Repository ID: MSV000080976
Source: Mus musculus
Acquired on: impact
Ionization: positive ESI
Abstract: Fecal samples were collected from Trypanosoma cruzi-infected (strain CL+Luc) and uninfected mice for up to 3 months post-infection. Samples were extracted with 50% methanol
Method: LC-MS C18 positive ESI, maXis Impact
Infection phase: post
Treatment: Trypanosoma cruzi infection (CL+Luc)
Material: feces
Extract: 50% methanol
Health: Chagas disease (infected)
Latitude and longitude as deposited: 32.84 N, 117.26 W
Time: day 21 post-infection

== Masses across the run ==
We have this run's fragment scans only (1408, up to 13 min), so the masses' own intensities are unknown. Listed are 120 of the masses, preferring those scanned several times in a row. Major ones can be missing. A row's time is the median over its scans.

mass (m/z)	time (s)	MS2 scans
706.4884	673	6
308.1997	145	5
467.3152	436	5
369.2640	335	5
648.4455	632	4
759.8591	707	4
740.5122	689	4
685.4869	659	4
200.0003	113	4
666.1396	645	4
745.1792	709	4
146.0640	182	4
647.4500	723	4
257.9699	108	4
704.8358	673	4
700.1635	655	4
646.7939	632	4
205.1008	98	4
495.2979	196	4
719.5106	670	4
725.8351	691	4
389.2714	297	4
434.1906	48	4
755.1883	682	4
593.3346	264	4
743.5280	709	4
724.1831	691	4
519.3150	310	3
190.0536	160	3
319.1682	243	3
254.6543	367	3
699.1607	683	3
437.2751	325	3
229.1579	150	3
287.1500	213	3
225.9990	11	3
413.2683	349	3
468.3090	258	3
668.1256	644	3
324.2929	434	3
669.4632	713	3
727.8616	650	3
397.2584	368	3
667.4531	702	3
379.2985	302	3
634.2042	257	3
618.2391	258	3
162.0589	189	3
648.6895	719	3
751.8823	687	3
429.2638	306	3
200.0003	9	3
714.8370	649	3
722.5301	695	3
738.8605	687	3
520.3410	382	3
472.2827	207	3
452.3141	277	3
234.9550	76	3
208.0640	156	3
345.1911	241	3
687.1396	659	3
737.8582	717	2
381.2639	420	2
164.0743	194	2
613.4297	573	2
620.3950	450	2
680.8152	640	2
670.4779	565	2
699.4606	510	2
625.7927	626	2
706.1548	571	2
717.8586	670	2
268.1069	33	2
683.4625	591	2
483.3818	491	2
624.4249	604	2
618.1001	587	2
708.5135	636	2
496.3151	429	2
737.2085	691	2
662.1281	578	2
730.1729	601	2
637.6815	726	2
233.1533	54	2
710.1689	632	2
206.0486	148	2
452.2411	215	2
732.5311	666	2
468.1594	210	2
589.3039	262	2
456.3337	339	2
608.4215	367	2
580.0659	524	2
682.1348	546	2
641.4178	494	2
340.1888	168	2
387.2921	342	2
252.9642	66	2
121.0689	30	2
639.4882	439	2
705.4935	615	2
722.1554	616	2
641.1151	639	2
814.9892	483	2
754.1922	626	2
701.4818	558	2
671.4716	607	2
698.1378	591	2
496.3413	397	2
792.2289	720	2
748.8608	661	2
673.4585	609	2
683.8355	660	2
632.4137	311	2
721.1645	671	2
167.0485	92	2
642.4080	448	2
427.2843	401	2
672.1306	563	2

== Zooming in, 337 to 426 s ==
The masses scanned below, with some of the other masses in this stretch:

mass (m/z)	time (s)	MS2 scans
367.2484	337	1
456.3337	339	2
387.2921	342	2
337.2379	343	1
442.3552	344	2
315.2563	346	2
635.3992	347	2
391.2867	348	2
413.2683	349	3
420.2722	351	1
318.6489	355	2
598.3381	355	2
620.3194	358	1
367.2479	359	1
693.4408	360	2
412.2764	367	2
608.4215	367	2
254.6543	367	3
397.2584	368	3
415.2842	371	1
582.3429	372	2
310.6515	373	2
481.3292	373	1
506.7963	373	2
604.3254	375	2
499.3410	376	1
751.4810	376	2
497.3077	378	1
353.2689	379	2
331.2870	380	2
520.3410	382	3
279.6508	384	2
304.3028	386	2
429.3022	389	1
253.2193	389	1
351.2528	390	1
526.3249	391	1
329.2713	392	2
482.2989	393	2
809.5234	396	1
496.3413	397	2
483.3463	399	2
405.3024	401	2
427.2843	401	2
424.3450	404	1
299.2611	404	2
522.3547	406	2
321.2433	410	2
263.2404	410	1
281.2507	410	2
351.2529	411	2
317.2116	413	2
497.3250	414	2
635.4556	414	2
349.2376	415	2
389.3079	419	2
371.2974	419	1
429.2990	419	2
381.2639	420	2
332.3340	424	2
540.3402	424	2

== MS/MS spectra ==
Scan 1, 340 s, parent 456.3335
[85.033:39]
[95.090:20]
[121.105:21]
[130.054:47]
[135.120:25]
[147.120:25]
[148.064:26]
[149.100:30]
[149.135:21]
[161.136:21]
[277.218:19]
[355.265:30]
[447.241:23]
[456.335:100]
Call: Tentative composition C25H46NO6+. A better scan would help confirm this. Some main peaks are unassigned, so the spectrum may be mixed.

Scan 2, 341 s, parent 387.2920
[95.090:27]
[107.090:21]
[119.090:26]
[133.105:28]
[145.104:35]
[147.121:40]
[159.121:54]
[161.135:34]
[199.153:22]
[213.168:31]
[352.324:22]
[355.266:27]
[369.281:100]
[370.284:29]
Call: Composition C25H39O3+; not identified further. A better scan would help confirm this. Some main peaks are unassigned, so the spectrum may be mixed.

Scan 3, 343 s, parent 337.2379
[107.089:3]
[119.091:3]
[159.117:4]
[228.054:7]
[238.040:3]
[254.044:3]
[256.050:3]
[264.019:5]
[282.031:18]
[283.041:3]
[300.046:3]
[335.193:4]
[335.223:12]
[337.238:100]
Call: Tentative composition C20H33O4+. A better scan would help confirm this.

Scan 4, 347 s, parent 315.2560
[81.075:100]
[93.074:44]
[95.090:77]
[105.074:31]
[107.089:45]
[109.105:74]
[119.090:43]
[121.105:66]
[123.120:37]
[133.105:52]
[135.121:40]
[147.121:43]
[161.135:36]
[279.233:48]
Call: C18H35O4+; most likely C18H34O4 as [M+H]+. No structure assigned. Some main peaks are unassigned, so the spectrum may be mixed.

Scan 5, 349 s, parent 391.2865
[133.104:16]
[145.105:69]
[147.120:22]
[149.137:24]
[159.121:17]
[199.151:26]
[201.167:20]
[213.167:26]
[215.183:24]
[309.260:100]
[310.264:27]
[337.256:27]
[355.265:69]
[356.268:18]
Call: Composition C24H39O4+; not identified further. A better scan would help confirm this.

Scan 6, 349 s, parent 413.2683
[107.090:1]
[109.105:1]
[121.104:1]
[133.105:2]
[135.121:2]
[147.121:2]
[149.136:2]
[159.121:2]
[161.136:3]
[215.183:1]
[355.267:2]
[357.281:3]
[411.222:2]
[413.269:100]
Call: Assigned ions: 355.267 C24H35O2+, 215.183 C16H23+. C24H38NaO4+; most likely C24H38O4 as [M+Na]+. No structure assigned.

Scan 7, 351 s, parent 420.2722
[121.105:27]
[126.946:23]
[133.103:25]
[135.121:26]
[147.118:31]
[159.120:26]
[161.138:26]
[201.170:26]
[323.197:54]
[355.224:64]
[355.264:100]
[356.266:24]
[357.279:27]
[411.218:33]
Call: Not annotated.

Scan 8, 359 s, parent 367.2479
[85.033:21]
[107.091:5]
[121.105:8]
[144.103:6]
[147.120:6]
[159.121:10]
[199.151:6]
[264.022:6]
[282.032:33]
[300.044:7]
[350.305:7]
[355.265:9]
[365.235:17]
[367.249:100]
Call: Tentative composition C21H35O5+. A better scan would help confirm this.

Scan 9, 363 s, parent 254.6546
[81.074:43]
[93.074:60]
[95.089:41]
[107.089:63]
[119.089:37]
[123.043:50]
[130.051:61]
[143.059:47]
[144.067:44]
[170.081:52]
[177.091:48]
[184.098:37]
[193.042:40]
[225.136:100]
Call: No annotation.

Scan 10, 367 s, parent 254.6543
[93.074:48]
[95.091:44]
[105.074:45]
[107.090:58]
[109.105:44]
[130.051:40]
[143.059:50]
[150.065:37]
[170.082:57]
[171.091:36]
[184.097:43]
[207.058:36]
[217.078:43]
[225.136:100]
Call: No confident match or formula.

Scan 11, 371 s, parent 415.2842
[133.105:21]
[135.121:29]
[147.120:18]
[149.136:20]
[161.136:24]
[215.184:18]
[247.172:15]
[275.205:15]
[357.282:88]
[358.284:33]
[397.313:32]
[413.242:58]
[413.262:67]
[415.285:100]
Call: Composition C24H40NaO4+; not identified further. A better scan would help confirm this. Some main peaks are unassigned, so the spectrum may be mixed.

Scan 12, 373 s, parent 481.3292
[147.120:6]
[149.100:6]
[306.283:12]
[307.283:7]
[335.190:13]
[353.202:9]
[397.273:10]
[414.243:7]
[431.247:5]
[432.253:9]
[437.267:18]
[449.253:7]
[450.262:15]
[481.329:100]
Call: No annotation.

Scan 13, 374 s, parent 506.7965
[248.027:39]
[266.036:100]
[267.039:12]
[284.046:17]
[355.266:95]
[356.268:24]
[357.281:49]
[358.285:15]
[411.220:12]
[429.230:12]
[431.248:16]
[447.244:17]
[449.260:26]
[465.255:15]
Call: Unassigned.

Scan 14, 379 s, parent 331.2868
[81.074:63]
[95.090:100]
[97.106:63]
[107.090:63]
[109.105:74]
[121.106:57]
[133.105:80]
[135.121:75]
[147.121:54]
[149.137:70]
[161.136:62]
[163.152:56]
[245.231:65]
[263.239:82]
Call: C19H39O4+; most likely C19H38O4 as [M+H]+. No structure assigned. Some main peaks are unassigned, so the spectrum may be mixed.

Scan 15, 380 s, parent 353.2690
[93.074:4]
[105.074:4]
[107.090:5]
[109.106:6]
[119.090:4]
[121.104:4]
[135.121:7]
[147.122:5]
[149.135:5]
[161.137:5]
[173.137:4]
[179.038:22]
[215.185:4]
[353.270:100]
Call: Appears at about the same time as scan 14, and the two masses fit one molecule, C19H38O4, as [M+H]+ there and [M+Na]+ here. Without that clue: Tentative composition C21H37O4+. A better scan would help confirm this.

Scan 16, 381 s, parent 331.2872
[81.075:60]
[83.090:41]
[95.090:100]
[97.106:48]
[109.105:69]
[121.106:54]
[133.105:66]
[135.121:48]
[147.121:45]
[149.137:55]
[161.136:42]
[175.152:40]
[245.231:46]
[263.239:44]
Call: C19H39O4+; most likely C19H38O4 as [M+H]+. No structure assigned. Some main peaks are unassigned, so the spectrum may be mixed.

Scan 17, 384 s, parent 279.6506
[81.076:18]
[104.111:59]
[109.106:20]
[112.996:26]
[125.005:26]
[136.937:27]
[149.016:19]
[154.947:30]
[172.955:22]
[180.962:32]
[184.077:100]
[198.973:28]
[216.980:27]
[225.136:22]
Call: Unknown.

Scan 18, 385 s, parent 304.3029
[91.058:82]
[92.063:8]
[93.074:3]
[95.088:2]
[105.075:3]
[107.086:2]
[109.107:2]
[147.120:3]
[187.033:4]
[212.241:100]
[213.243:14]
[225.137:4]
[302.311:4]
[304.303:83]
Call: Composition C21H38N+; not identified further. A better scan would help confirm this. Some main peaks are unassigned, so the spectrum may be mixed.

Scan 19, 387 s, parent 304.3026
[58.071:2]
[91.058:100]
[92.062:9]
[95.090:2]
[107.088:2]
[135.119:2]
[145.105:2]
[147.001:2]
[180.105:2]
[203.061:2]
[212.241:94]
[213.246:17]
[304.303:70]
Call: Composition C21H38N+; not identified further. A better scan would help confirm this. Some main peaks are unassigned, so the spectrum may be mixed.

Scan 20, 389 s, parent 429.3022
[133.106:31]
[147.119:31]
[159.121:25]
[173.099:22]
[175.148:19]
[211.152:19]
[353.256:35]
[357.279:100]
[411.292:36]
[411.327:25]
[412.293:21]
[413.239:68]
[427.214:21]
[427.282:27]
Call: Tentative composition C27H41O4+. A better scan would help confirm this. Some main peaks are unassigned, so the spectrum may be mixed.

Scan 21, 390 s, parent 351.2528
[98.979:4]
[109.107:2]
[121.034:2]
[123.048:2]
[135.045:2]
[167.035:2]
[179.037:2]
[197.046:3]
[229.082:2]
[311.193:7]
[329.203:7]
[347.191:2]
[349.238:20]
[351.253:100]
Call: Composition C19H36NaO4+; not identified further. Another ion of the same compound would help confirm this.

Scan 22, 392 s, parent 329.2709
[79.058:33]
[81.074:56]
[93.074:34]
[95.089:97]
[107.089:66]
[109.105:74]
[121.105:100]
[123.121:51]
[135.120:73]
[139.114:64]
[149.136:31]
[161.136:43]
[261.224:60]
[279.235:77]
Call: Fragments: 279.235 C18H31O2+, 261.224 C18H29O+. C19H37O4+; most likely C19H36O4 as [M+H]+. No structure assigned. Some main peaks are unassigned, so the spectrum may be mixed.

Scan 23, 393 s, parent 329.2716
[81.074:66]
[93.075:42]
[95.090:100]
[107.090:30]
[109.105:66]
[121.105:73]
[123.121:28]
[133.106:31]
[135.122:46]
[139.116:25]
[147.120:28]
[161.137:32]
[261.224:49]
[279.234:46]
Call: Fragments: 279.234 C18H31O2+, 261.224 C18H29O+. Composition C19H37O4+; not identified further. Some main peaks are unassigned, so the spectrum may be mixed.

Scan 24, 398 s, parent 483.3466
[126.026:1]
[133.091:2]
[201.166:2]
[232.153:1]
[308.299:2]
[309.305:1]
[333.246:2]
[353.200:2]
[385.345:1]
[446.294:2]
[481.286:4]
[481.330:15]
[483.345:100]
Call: Tentative formulas, best first: C26H47N2O6+, score 0.20.

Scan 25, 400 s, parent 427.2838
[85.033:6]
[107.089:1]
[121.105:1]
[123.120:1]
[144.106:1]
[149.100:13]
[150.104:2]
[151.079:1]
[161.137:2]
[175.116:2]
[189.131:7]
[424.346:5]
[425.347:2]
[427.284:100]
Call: Tentative composition C25H40NaO4+. Another ion of the same compound would help confirm this.

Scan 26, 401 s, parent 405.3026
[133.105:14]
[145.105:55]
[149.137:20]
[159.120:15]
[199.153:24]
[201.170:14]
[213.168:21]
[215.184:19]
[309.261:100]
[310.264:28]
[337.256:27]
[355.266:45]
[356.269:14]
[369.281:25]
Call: Fragment formulas: 355.266 C24H35O2+, 309.261 C23H33+. methyl (3alpha)-3-hydroxy-12-oxocholan-24-oate, C25H40O4, [M+H]+, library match (level 2). SMILES COC(=O)CCC(C)C1CCC2C3CCC4CC(O)CCC4(C)C3CC(=O)C12C. (Lipids and lipid-like molecules / Steroids and steroid derivatives)

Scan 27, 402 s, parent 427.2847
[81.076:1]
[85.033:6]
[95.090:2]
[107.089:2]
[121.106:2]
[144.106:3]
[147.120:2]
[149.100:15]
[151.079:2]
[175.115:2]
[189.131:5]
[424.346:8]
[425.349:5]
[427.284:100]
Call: Comes out with scan 26, and the two masses fit one molecule, C25H40O4, as [M+H]+ there and [M+Na]+ here. The ion is then C25H40NaO4+.

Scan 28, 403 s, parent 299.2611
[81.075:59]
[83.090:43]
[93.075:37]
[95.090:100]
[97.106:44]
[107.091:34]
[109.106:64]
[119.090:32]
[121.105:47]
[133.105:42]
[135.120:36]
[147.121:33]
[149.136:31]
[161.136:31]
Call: Composition C18H35O3+; not identified further. A better scan would help confirm this. Some main peaks are unassigned, so the spectrum may be mixed.

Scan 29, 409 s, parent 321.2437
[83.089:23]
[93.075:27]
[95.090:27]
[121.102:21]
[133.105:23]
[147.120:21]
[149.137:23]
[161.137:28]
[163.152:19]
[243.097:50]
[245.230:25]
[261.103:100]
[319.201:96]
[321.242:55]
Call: No confident match or formula.

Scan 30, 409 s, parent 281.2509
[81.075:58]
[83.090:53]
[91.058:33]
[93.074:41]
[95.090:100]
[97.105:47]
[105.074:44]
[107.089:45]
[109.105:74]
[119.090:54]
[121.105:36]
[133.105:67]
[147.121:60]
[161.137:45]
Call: Tentative composition C18H33O2+. A better scan would help confirm this. Some main peaks are unassigned, so the spectrum may be mixed.

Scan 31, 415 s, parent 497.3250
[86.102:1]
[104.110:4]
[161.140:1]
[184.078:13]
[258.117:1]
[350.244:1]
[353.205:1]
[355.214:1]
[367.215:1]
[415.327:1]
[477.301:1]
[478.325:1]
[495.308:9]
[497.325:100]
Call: Tentative composition C29H46NaO5+. A better scan would help confirm this.

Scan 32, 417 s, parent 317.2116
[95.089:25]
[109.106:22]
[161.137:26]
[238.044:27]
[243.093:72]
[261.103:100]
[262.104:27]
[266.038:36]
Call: Tentative composition C20H29O3+. A better scan would help confirm this. Some main peaks are unassigned, so the spectrum may be mixed.

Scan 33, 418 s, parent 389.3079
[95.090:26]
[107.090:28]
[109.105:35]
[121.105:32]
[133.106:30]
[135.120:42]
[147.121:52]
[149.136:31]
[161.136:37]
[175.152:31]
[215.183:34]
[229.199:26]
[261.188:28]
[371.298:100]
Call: Composition C25H41O3+; not identified further. A better scan would help confirm this. Some main peaks are unassigned, so the spectrum may be mixed.

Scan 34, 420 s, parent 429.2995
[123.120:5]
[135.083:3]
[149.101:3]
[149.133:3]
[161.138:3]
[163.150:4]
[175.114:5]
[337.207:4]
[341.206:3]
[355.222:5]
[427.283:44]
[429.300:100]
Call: Tentative composition C25H42NaO4+. A better scan would help confirm this.

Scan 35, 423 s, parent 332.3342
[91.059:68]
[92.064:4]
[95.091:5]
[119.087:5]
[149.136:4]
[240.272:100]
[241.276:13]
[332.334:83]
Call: Likely Benzyl-dimethyl-tetradecylammonium, CCCCCCCCCCCCCC[N+](C)(C)Cc1ccccc1 or a close isomer (C23H42N, [M]+). Class: Benzene and substituted derivatives. A better scan would help confirm this.

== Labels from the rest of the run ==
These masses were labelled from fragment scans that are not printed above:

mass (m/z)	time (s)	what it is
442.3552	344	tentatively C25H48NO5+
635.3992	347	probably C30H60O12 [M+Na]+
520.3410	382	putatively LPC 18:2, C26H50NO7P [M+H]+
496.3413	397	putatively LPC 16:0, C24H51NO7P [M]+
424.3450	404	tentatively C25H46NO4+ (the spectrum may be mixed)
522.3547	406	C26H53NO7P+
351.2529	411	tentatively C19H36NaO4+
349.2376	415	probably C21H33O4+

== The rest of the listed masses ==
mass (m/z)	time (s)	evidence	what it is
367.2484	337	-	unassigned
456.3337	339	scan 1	tentatively C25H46NO6+ (the spectrum may be mixed)
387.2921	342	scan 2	probably C25H39O3+ (the spectrum may be mixed)
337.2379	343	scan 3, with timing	tentatively C20H33O4+, though it may just be [M+Na]+ of the molecule that gives 315.2563 (C18H34O4)
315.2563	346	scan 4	probably C18H34O4 [M+H]+ (the spectrum may be mixed)
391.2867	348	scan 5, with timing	probably [M+H]+ of the molecule that gives 413.2683 (C24H38O4)
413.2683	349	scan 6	probably C24H38O4 [M+Na]+
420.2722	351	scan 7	unassigned
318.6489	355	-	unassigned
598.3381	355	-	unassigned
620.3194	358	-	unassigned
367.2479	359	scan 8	tentatively C21H35O5+
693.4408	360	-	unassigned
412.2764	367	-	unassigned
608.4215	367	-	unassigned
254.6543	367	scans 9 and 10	unassigned
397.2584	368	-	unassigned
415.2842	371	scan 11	probably C24H40NaO4+ (the spectrum may be mixed)
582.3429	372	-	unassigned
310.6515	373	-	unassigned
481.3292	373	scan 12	unassigned
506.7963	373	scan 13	unassigned
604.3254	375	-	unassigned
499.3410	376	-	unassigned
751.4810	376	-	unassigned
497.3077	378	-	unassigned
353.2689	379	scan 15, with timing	tentatively C21H37O4+, though it may just be [M+Na]+ of the molecule that gives 331.2870 (C19H38O4)
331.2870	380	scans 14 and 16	probably C19H38O4 [M+H]+ (the spectrum may be mixed)
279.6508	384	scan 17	unassigned
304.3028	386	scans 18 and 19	probably C21H38N+ (the spectrum may be mixed)
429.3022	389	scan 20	tentatively C27H41O4+ (the spectrum may be mixed)
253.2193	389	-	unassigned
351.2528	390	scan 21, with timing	probably [M+Na]+ of the molecule that gives 329.2713 (C19H36O4)
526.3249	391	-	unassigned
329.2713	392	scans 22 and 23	probably C19H36O4 [M+H]+ (the spectrum may be mixed)
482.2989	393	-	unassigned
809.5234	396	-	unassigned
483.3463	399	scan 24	unassigned
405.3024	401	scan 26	putatively methyl (3alpha)-3-hydroxy-12-oxocholan-24-oate, C25H40O4 [M+H]+
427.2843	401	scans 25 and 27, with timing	probably [M+Na]+ of the molecule that gives 405.3024 (C25H40O4)
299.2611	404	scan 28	probably C18H35O3+ (the spectrum may be mixed)
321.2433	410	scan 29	unassigned
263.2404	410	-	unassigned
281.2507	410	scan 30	tentatively C18H33O2+ (the spectrum may be mixed)
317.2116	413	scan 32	tentatively C20H29O3+ (the spectrum may be mixed)
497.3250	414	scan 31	tentatively C29H46NaO5+
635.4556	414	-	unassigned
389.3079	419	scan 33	probably C25H41O3+ (the spectrum may be mixed)
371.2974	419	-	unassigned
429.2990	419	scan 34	tentatively C25H42NaO4+
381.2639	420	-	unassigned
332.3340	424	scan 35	likely Benzyl-dimethyl-tetradecylammonium or an isomer, C23H42N [M]+, usually a lab contaminant
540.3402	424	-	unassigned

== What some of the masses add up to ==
- At 349 s, 2 masses probably come from one molecule, C24H38O4: 413.2683 [M+Na]+ and 391.2867 [M+H]+.
- At 392 s, 2 masses probably come from one molecule, C19H36O4: 329.2713 [M+H]+ and 351.2528 [M+Na]+.
- At 401 s, 2 masses probably come from one molecule, putatively methyl (3alpha)-3-hydroxy-12-oxocholan-24-oate (C25H40O4): 405.3024 [M+H]+ and 427.2843 [M+Na]+.